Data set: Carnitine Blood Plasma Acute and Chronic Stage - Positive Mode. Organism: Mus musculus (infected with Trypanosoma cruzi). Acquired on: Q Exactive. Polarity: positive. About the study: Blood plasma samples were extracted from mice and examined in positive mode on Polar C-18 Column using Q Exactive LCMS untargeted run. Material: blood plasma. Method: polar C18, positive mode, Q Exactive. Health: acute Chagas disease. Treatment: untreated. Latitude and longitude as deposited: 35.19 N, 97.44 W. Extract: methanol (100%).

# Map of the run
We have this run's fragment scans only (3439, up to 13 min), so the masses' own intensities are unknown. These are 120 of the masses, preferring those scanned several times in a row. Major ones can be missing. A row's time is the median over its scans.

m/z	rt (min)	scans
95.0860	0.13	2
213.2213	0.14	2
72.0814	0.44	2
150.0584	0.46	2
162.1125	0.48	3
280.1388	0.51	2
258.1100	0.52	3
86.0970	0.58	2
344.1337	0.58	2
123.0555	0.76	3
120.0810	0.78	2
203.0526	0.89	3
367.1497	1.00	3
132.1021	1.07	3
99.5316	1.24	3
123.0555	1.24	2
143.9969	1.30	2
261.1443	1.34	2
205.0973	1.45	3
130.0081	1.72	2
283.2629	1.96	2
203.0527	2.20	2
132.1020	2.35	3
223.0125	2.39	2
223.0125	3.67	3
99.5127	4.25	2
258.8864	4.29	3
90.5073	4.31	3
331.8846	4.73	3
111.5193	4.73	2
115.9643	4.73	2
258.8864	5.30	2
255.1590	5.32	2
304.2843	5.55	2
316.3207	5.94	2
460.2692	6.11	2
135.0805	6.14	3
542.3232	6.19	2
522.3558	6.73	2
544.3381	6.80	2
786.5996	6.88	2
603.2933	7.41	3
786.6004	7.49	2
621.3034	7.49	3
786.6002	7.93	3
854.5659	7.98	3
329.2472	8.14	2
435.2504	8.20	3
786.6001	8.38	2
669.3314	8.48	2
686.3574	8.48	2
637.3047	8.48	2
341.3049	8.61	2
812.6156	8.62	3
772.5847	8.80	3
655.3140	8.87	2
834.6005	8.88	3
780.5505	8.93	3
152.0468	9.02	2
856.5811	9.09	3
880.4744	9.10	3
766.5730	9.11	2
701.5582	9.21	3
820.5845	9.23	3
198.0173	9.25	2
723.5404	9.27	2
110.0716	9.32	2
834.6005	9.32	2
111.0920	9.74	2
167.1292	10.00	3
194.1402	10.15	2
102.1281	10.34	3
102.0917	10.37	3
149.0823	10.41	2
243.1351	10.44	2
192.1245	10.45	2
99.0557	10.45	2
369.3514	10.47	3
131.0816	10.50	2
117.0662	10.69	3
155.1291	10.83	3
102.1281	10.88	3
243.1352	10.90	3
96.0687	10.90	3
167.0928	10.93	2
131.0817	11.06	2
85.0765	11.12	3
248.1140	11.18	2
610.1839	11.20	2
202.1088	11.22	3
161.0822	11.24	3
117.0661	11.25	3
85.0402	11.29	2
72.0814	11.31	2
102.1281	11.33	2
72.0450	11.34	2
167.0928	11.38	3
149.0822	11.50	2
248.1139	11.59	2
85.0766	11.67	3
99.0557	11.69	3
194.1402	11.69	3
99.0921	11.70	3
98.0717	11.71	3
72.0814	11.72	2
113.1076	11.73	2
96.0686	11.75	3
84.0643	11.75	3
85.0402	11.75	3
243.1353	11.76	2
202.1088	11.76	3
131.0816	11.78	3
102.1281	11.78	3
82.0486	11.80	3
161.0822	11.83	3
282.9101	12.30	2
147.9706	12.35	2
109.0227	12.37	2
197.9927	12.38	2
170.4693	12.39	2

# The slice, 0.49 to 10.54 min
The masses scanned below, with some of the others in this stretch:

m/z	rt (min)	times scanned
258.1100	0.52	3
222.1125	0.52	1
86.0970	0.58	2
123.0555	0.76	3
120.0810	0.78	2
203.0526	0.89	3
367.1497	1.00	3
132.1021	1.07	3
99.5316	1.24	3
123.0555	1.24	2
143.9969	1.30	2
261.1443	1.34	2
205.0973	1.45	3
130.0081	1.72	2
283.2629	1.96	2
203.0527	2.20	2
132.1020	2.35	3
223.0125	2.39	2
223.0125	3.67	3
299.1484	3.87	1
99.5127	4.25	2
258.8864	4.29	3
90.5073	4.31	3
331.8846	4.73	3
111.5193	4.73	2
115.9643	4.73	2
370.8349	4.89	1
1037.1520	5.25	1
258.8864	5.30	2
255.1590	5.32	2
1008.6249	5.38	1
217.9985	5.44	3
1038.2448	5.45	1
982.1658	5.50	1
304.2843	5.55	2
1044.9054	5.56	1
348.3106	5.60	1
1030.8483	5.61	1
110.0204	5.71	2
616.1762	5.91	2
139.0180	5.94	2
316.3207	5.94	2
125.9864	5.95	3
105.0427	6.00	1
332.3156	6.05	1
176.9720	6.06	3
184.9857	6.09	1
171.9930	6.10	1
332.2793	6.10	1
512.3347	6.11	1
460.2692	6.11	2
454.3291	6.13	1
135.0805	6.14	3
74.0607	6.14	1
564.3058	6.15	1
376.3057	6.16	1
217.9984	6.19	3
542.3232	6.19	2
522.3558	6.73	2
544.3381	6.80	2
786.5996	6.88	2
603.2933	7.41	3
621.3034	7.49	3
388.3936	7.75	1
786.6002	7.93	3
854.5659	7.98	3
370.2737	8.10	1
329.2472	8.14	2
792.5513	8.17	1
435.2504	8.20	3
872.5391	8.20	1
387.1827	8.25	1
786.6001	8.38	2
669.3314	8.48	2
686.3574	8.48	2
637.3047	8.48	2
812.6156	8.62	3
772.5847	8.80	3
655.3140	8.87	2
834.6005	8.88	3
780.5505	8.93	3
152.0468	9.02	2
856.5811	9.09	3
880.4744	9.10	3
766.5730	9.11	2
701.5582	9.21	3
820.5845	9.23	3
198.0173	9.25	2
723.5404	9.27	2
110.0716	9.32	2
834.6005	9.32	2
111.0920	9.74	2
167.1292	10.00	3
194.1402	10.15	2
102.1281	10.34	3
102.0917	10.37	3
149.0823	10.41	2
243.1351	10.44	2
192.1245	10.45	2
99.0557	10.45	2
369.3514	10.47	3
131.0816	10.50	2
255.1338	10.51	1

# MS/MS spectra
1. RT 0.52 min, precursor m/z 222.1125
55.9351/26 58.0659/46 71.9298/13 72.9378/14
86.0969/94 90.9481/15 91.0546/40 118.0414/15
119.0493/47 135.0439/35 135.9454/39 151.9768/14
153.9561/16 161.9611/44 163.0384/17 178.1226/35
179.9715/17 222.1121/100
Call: Likely formula C12H15NO3 ([M+H]+, ion C12H16NO3+).
Assigned peaks: 58.0659 = C3H8N+ | 86.0969 = C5H12N+ | 91.0546 = C7H7+ | 118.0414 = C8H6O+• | 119.0493 = C8H7O+ | 135.0439 = C8H7O2+ (C4H9NO lost) | 178.1226 = C11H16NO+ (CO2 lost) | 222.1121 = C12H16NO3+ precursor

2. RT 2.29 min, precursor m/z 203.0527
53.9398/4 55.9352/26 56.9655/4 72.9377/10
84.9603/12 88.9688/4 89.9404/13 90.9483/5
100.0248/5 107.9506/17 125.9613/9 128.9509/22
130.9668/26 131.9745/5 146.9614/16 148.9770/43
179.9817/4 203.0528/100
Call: Reads as inorganic or metal-containing ion.

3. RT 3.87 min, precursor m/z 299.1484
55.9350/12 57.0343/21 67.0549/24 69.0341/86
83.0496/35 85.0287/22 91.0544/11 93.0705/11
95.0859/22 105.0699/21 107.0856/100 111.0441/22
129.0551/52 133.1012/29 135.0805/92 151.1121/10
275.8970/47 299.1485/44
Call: Likely formula C15H22O6 ([M+H]+, ion C15H23O6+). A better scan would help confirm this.
Possible structures for C15H22O6 [M+H]+ (probability): Cc1ccc(C2OCC(O)C(C(O)C(O)CO)O2)cc1C, p=0.11 | Cc1ccc(C2OC(CO)C(O)C(C(O)CO)O2)cc1C, p=0.09 | Cc1ccc(C2OCC(O)C(C(O)C(O)CO)O2)c(C)c1, p=0.04 | other, p=0.76
Assigned peaks: 57.0343 = C3H5O+ | 67.0549 = C5H7+ | 69.0341 = C4H5O+ | 83.0496 = C5H7O+ | 85.0287 = C4H5O2+ | 91.0544 = C7H7+ | 93.0705 = C7H9+ | 95.0859 = C7H11+ | 105.0699 = C8H9+ | 107.0856 = C8H11+ | 111.0441 = C6H7O2+ | 129.0551 = C6H9O3+ | 133.1012 = C10H13+ | 135.0805 = C9H11O+ | 151.1121 = C10H15O+ | 299.1485 = C15H23O6+ precursor

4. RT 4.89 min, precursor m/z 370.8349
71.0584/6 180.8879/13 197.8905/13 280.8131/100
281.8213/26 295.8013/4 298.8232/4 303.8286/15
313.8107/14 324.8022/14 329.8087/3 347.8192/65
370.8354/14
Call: Reads as inorganic or metal-containing ion.

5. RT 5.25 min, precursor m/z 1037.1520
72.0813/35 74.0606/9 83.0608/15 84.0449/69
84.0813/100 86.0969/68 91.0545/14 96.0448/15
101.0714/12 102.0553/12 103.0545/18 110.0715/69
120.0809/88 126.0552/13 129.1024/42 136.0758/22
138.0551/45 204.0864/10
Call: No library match. Formula: undetermined. Small ions: 126.0552 C6H8NO2+, 120.0809 C8H10N+, 110.0715 C5H8N3+, 103.0545 C8H7+, 102.0553 C4H8NO2+, 101.0714 C4H9N2O+, 96.0448 C5H6NO+, 91.0545 C7H7+, 86.0969 C5H12N+, 84.0813 C5H10N+, 84.0449 C4H6NO+, 83.0608 C4H7N2+, 74.0606 C3H8NO+, 72.0813 C4H10N+.

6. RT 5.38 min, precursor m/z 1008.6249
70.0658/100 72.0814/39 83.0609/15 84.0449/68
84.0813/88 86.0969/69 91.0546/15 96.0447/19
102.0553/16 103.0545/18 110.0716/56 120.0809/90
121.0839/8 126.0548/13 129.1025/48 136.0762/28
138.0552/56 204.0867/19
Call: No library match. Formula: undetermined. Small ions: 138.0552 C7H8NO2+, 136.0762 C8H10NO+, 129.1025 C6H13N2O+, 120.0809 C8H10N+, 110.0716 C5H8N3+, 103.0545 C8H7+, 102.0553 C4H8NO2+, 96.0447 C5H6NO+, 91.0546 C7H7+, 86.0969 C5H12N+, 84.0813 C5H10N+, 84.0449 C4H6NO+, 83.0609 C4H7N2+, 72.0814 C4H10N+, 70.0658 C4H8N+.

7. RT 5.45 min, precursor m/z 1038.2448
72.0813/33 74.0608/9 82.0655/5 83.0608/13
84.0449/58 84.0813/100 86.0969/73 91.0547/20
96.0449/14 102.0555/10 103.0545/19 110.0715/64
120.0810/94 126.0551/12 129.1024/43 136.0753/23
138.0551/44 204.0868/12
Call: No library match. Formula: undetermined. Small ions: 126.0551 C6H8NO2+, 120.0810 C8H10N+, 110.0715 C5H8N3+, 103.0545 C8H7+, 102.0555 C4H8NO2+, 96.0449 C5H6NO+, 91.0547 C7H7+, 86.0969 C5H12N+, 84.0813 C5H10N+, 84.0449 C4H6NO+, 83.0608 C4H7N2+, 82.0655 C5H8N+, 74.0608 C3H8NO+, 72.0813 C4H10N+.

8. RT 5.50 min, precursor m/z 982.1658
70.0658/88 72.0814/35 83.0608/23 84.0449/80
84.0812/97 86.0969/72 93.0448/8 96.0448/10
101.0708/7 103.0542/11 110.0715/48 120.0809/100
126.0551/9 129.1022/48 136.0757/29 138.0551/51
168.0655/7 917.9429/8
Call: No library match. Formula: undetermined. Small ions: 126.0551 C6H8NO2+, 120.0809 C8H10N+, 110.0715 C5H8N3+, 103.0542 C8H7+, 101.0708 C4H9N2O+, 96.0448 C5H6NO+, 93.0448 C5H5N2+, 86.0969 C5H12N+, 84.0812 C5H10N+, 84.0449 C4H6NO+, 83.0608 C4H7N2+, 72.0814 C4H10N+, 70.0658 C4H8N+.

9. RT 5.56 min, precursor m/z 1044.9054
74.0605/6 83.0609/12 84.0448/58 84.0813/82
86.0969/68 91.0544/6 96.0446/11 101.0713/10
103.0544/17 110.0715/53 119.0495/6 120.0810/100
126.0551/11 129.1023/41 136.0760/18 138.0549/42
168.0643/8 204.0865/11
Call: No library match. Formula: undetermined. Small ions: 136.0760 C8H10NO+, 126.0551 C6H8NO2+, 120.0810 C8H10N+, 110.0715 C5H8N3+, 103.0544 C8H7+, 101.0713 C4H9N2O+, 96.0446 C5H6NO+, 91.0544 C7H7+, 86.0969 C5H12N+, 84.0813 C5H10N+, 84.0448 C4H6NO+, 83.0609 C4H7N2+, 74.0605 C3H8NO+.

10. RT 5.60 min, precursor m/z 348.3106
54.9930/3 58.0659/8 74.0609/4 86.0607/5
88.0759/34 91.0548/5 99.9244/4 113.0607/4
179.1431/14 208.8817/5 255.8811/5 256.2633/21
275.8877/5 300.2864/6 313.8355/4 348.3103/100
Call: Ion formula probably C19H42NO4+. A better scan would help confirm this.
Assigned peaks: 58.0659 = C3H8N+ | 74.0609 = C3H8NO+ | 86.0607 = C4H8NO+ | 88.0759 = C4H10NO+ | 91.0548 = C7H7+ | 113.0607 = C6H9O2+ | 179.1431 = C12H19O+ | 256.2633 = C16H34NO+ (C3H8O3 lost) | 348.3103 = C19H42NO4+ precursor

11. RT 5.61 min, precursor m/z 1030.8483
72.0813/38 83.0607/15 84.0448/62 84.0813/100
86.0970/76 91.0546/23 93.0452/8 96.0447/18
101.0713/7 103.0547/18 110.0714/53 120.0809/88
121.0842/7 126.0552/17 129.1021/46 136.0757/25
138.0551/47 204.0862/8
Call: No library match. Formula: undetermined. Small ions: 126.0552 C6H8NO2+, 120.0809 C8H10N+, 110.0714 C5H8N3+, 103.0547 C8H7+, 101.0713 C4H9N2O+, 96.0447 C5H6NO+, 93.0452 C5H5N2+, 91.0546 C7H7+, 86.0970 C5H12N+, 84.0813 C5H10N+, 84.0448 C4H6NO+, 83.0607 C4H7N2+, 72.0813 C4H10N+.

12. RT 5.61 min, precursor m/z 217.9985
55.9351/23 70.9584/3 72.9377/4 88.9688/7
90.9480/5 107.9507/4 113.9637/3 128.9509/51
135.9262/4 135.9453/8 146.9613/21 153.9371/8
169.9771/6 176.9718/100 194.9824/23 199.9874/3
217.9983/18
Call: Reads as inorganic or metal-containing ion.

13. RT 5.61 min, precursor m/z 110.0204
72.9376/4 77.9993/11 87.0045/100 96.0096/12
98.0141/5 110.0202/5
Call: Reads as inorganic or metal-containing ion. A better scan would help confirm this.

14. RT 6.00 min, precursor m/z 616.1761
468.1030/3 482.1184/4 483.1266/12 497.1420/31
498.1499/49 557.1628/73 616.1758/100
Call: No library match. Formula candidates: C40H26NO6+, score 0.08.

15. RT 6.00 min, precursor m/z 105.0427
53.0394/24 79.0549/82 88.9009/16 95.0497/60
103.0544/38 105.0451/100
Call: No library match. Formula: undetermined. Small ions: 53.0394 C4H5+.

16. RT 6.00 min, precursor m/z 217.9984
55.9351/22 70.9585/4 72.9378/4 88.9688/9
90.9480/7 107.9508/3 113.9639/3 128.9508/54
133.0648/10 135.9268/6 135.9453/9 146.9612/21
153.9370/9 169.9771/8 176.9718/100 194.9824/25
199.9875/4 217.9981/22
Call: Reads as inorganic or metal-containing ion.

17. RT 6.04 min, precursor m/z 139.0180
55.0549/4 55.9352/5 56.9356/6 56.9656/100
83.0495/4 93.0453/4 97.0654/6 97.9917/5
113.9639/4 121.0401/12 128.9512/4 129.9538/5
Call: Reads as calcium adduct ion (CaC4H7N2O+). A better scan would help confirm this.

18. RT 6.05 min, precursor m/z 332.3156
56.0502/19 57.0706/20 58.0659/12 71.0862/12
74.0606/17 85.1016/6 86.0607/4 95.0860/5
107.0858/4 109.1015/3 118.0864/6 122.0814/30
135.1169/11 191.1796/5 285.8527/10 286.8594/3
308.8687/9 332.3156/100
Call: The ion is C19H42NO3+. Likely class: Organonitrogen compounds. A better scan would help confirm this.
Possible structures for C19H42NO3 [M]+ (probability): CCCCCCCCCCCCCCC[N+](O)(CCO)CCO (in silico), p=0.11 | other, p=0.89
Assigned peaks: 56.0502 = C3H6N+ | 57.0706 = C4H9+ | 58.0659 = C3H8N+ | 71.0862 = C5H11+ | 74.0606 = C3H8NO+ | 85.1016 = C6H13+ | 86.0607 = C4H8NO+ | 95.0860 = C7H11+ | 107.0858 = C8H11+ | 109.1015 = C8H13+ | 118.0864 = C5H12NO2+ | 122.0814 = C4H12NO3+ | 135.1169 = C10H15+ | 332.3156 = C19H42NO3+ precursor

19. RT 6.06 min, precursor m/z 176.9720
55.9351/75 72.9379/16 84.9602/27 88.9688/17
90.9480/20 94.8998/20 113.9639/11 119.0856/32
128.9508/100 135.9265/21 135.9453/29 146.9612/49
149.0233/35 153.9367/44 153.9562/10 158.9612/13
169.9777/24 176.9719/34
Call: Reads as inorganic or metal-containing ion.

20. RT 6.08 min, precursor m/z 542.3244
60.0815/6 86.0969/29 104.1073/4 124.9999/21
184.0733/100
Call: Lipid: LPC 20:5 (C28H48NO7P, [M+H]+).
Assigned peaks: 60.0815 = C3H10N+ | 86.0969 = C5H12N+ | 104.1073 = C5H14NO+ | 124.9999 = C2H6O4P+ | 184.0733 = C5H15NO4P+

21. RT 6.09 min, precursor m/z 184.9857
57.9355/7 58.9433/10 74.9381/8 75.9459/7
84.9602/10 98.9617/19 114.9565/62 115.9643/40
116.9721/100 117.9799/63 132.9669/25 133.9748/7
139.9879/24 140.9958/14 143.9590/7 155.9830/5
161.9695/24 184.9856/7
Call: Reads as inorganic or metal-containing ion.

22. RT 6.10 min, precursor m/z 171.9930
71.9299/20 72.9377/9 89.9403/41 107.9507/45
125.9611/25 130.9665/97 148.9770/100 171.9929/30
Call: Reads as inorganic or metal-containing ion.

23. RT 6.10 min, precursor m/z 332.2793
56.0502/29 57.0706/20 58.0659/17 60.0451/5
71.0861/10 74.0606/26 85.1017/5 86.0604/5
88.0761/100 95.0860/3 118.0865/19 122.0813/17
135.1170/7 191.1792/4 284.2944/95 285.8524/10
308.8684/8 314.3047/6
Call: Ion formula probably C18H38NO4+.
Assigned peaks: 57.0706 = C4H9+ | 71.0861 = C5H11+ | 85.1017 = C6H13+ | 135.1170 = C10H15+

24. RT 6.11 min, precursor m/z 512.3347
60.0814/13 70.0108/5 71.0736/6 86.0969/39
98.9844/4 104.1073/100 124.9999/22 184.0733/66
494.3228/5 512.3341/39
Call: A weak lead: LPC 16:0;O, C24H50NO8P, [M+H]+.
Assigned peaks: 60.0814 = C3H10N+ | 86.0969 = C5H12N+ | 104.1073 = C5H14NO+ | 124.9999 = C2H6O4P+ | 184.0733 = C5H15NO4P+ | 512.3341 = C24H51NO8P+ precursor

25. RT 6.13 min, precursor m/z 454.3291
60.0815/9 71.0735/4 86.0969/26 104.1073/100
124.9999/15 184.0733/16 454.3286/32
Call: Likely the lipid LPC O-14:0 (C22H48NO6P, [M+H]+).
Assigned peaks: 60.0815 = C3H10N+ | 86.0969 = C5H12N+ | 104.1073 = C5H14NO+ | 124.9999 = C2H6O4P+ | 184.0733 = C5H15NO4P+ | 454.3286 = C22H49NO6P+ precursor

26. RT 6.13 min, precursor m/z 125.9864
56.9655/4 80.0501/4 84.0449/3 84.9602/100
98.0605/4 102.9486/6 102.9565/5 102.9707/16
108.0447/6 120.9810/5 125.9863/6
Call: Reads as calcium adduct ion (CaC3H4NO2+).

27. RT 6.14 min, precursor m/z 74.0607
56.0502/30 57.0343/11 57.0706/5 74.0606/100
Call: Ion formula probably C3H8NO+.
Possible structures for C3H7NO [M+H]+ (probability): 2-aminoprop-2-en-1-ol, C=C(N)CO, p=0.15 | N-Methylacetamide, CNC(C)=O, p=0.11 | Propanamide, CCC(N)=O, p=0.09 | 3-aminoprop-2-en-1-ol, NC=CCO, p=0.08 | Aminoacetone, CC(=O)CN, p=0.07 | other, p=0.50
Assigned peaks: 56.0502 = C3H6N+ (H2O lost) | 57.0343 = C3H5O+ (NH3 lost) | 74.0606 = C3H8NO+ precursor

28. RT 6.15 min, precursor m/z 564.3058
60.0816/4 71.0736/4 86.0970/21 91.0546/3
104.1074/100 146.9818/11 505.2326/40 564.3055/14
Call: Appears at about the same time as scan 20, and together they fit one molecule, C28H48NO7P, as [M+H]+ there and [M+Na]+ here. A weak lead: LPC 20:5, C28H48NO7P, [M+Na]+.
Assigned peaks: 86.0970 = C5H12N+ | 104.1074 = C5H14NO+ | 146.9818 = C2H5NaO4P+ | 505.2326 = C25H39NaO7P+ (C3H9N lost) | 564.3055 = C28H48NNaO7P+ precursor

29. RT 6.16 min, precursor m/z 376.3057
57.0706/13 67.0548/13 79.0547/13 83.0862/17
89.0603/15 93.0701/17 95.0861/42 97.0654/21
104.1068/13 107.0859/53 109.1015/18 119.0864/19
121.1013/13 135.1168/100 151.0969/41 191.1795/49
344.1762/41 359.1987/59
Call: Ion formula probably C20H42NO5+.
Assigned peaks: 57.0706 = C4H9+ | 67.0548 = C5H7+ | 79.0547 = C6H7+ | 83.0862 = C6H11+ | 93.0701 = C7H9+ | 95.0861 = C7H11+ | 97.0654 = C6H9O+ | 104.1068 = C5H14NO+ | 107.0859 = C8H11+ | 109.1015 = C8H13+ | 119.0864 = C9H11+ | 121.1013 = C9H13+ | 135.1168 = C10H15+ | 151.0969 = C6H15O4+ | 191.1795 = C14H23+

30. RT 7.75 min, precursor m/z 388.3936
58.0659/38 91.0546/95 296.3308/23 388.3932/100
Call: [M]+ of C27H50N; probably N-Benzyldimethylstearyl ammonium, CCCCCCCCCCCCCCCCCC[N+](C)(C)Cc1ccccc1 or a near isomer. Likely class: Benzene and substituted derivatives.
Assigned peaks: 58.0659 = C3H8N+ | 91.0546 = C7H7+ | 296.3308 = C20H42N+ (C7H8 lost) | 388.3932 = C27H50N+ precursor

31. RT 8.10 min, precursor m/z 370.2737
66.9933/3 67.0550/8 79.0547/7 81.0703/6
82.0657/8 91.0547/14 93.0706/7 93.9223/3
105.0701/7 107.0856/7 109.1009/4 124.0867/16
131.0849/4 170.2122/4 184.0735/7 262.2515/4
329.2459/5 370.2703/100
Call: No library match. Formula: undetermined. Small ions: 124.0867 C6H10N3+, 109.1009 C8H13+, 107.0856 C8H11+, 105.0701 C8H9+, 93.0706 C7H9+, 91.0547 C7H7+, 82.0657 C5H8N+, 81.0703 C6H9+, 79.0547 C6H7+, 67.0550 C5H7+.

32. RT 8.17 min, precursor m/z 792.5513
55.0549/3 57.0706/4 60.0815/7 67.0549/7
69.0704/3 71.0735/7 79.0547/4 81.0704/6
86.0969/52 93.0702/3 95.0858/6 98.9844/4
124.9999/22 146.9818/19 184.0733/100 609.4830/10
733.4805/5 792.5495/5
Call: Ion formula probably C43H80NNaO8P+. Likely class: Glycerophospholipids.
Assigned peaks: 60.0815 = C3H10N+ | 67.0549 = C5H7+ | 81.0704 = C6H9+ | 86.0969 = C5H12N+ | 95.0858 = C7H11+ | 146.9818 = C2H5NaO4P+ | 733.4805 = C40H71NaO8P+ (C3H9N lost) | 792.5495 = C43H80NNaO8P+ precursor

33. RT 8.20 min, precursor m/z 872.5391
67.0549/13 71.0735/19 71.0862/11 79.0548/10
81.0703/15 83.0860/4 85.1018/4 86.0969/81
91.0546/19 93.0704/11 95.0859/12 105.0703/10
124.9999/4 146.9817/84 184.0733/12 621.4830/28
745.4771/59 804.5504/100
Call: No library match. Formula: undetermined. Small ions: 105.0703 C8H9+, 95.0859 C7H11+, 93.0704 C7H9+, 91.0546 C7H7+, 86.0969 C5H12N+, 81.0703 C6H9+, 79.0548 C6H7+, 71.0862 C5H11+, 67.0549 C5H7+.

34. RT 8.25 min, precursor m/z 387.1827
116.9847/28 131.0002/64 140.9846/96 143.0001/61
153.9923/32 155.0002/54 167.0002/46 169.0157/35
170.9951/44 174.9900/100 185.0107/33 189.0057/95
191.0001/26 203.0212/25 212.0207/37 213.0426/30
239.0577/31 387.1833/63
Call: Reads as metal adduct ion.

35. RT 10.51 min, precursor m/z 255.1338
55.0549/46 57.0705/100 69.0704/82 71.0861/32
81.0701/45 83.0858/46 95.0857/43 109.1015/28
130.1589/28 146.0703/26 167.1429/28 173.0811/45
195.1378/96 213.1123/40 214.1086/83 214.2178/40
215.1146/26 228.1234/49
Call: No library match. Formula candidates: C12H19N2O4+, score 0.52. Assuming C12H19N2O4+: assigned ions: 228.1234 C11H18NO4+, 214.1086 C10H16NO4+, 213.1123 C11H17O4+, 173.0811 C8H13O4+, 167.1429 C11H19O+, 109.1015 C8H13+, 95.0857 C7H11+, 83.0858 C6H11+, 81.0701 C6H9+, 71.0861 C5H11+, 69.0704 C5H9+, 57.0705 C4H9+, 55.0549 C4H7+. Neutral losses: HCN to 228.1234.

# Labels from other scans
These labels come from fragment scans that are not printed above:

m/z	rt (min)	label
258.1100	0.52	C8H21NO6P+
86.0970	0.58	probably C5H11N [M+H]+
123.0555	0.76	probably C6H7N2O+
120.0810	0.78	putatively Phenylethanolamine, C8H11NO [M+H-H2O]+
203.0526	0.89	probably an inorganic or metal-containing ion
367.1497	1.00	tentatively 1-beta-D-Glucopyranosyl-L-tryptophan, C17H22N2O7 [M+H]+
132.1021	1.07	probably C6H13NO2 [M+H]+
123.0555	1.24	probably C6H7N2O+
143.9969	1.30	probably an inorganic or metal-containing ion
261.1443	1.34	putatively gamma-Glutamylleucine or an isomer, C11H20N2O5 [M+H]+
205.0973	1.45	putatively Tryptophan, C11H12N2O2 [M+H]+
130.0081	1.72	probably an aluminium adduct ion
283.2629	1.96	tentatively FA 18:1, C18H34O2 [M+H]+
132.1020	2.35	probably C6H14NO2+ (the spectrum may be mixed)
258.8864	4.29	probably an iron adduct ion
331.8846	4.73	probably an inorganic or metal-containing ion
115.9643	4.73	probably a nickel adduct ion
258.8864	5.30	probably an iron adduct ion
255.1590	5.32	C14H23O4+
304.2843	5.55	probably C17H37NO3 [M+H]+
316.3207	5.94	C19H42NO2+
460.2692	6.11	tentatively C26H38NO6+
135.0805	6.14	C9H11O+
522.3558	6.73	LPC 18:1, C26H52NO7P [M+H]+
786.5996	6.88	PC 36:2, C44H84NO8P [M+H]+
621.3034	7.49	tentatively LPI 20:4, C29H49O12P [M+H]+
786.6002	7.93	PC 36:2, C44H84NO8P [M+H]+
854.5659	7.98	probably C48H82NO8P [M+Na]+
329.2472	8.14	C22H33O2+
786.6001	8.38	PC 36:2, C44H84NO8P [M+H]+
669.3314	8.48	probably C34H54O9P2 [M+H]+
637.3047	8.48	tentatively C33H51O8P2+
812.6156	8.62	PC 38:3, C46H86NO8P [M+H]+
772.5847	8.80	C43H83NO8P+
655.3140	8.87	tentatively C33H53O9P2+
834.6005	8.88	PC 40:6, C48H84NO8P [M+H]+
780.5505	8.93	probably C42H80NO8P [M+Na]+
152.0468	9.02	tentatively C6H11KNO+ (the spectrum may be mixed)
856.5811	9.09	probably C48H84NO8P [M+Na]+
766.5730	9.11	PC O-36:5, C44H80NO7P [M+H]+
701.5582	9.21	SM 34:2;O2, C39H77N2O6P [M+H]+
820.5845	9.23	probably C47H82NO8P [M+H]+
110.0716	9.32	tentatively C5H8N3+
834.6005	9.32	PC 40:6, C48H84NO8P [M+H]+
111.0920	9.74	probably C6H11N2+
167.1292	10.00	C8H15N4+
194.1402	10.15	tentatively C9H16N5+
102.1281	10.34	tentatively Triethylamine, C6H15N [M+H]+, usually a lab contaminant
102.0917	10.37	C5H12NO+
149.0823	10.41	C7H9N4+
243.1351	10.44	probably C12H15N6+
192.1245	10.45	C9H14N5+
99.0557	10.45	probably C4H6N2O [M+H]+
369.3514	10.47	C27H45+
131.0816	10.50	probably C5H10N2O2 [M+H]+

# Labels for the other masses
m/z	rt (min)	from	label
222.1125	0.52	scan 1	probably C12H15NO3 [M+H]+
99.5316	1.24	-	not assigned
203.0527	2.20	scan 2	probably an inorganic or metal-containing ion
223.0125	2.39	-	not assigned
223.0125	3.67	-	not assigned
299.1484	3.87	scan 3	probably C15H22O6 [M+H]+
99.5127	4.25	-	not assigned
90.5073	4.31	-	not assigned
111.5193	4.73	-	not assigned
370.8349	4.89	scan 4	probably an inorganic or metal-containing ion
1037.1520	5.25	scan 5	not assigned
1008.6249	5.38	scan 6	not assigned
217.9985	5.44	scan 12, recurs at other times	probably an inorganic or metal-containing ion (perhaps background, or a peak's tail)
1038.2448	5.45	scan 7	not assigned
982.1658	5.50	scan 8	not assigned
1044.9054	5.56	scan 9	not assigned
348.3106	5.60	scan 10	tentatively C19H42NO4+
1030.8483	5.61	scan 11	not assigned
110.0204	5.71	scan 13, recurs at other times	probably an inorganic or metal-containing ion (perhaps background, or a peak's tail)
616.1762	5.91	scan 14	not assigned
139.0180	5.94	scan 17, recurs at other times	probably a calcium adduct ion (perhaps background, or a peak's tail)
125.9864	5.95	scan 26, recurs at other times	probably a calcium adduct ion (perhaps background, or a peak's tail)
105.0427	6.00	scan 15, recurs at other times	not assigned (perhaps background, or a peak's tail)
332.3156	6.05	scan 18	probably C19H42NO3+
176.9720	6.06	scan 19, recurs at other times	probably an inorganic or metal-containing ion (perhaps background, or a peak's tail)
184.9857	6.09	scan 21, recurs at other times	probably an inorganic or metal-containing ion (perhaps background, or a peak's tail)
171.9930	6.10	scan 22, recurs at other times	probably an inorganic or metal-containing ion (perhaps background, or a peak's tail)
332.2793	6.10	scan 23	tentatively C18H38NO4+
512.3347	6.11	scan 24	tentatively LPC 16:0;O, C24H50NO8P [M+H]+
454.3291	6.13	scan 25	likely LPC O-14:0, C22H48NO6P [M+H]+
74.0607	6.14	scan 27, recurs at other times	tentatively C3H8NO+ (perhaps background, or a peak's tail)
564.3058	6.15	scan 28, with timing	probably [M+Na]+ of the molecule that gives 542.3232 (LPC 20:5)
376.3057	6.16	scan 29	tentatively C20H42NO5+
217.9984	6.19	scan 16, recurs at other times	probably an inorganic or metal-containing ion (perhaps background, or a peak's tail)
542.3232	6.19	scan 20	LPC 20:5, C28H48NO7P [M+H]+
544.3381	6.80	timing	probably [M+Na]+ of the molecule that gives 522.3558 (LPC 18:1)
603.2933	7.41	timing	probably [M+H-H2O]+ of the molecule that gives 621.3034 (tentatively LPI 20:4)
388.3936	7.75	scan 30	likely N-Benzyldimethylstearyl ammonium or an isomer, C27H50N [M]+, usually a lab contaminant
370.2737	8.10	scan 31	not assigned
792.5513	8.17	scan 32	tentatively C43H80NNaO8P+
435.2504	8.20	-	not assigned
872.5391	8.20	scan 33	not assigned
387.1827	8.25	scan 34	probably a metal adduct ion
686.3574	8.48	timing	probably [M+NH4]+ of the molecule that gives 669.3314 (C34H54O9P2)
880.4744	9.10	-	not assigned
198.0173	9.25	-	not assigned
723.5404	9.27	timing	probably [M+Na]+ of the molecule that gives 701.5582 (SM 34:2;O2)
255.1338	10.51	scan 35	not assigned

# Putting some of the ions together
- At 6.19 min, 2 masses probably come from one molecule, LPC 20:5 (C28H48NO7P): 542.3232 [M+H]+ and 564.3058 [M+Na]+.
- At 6.73 min, 2 masses probably come from one molecule, LPC 18:1 (C26H52NO7P): 522.3558 [M+H]+ and 544.3381 [M+Na]+.
- At 7.49 min, 2 masses probably come from one molecule, tentatively LPI 20:4 (C29H49O12P): 621.3034 [M+H]+ and 603.2933 [M+H-H2O]+.
- At 8.48 min, 2 masses probably come from one molecule, C34H54O9P2: 669.3314 [M+H]+ and 686.3574 [M+NH4]+.
- At 9.21 min, 2 masses probably come from one molecule, SM 34:2;O2 (C39H77N2O6P): 701.5582 [M+H]+ and 723.5404 [M+Na]+.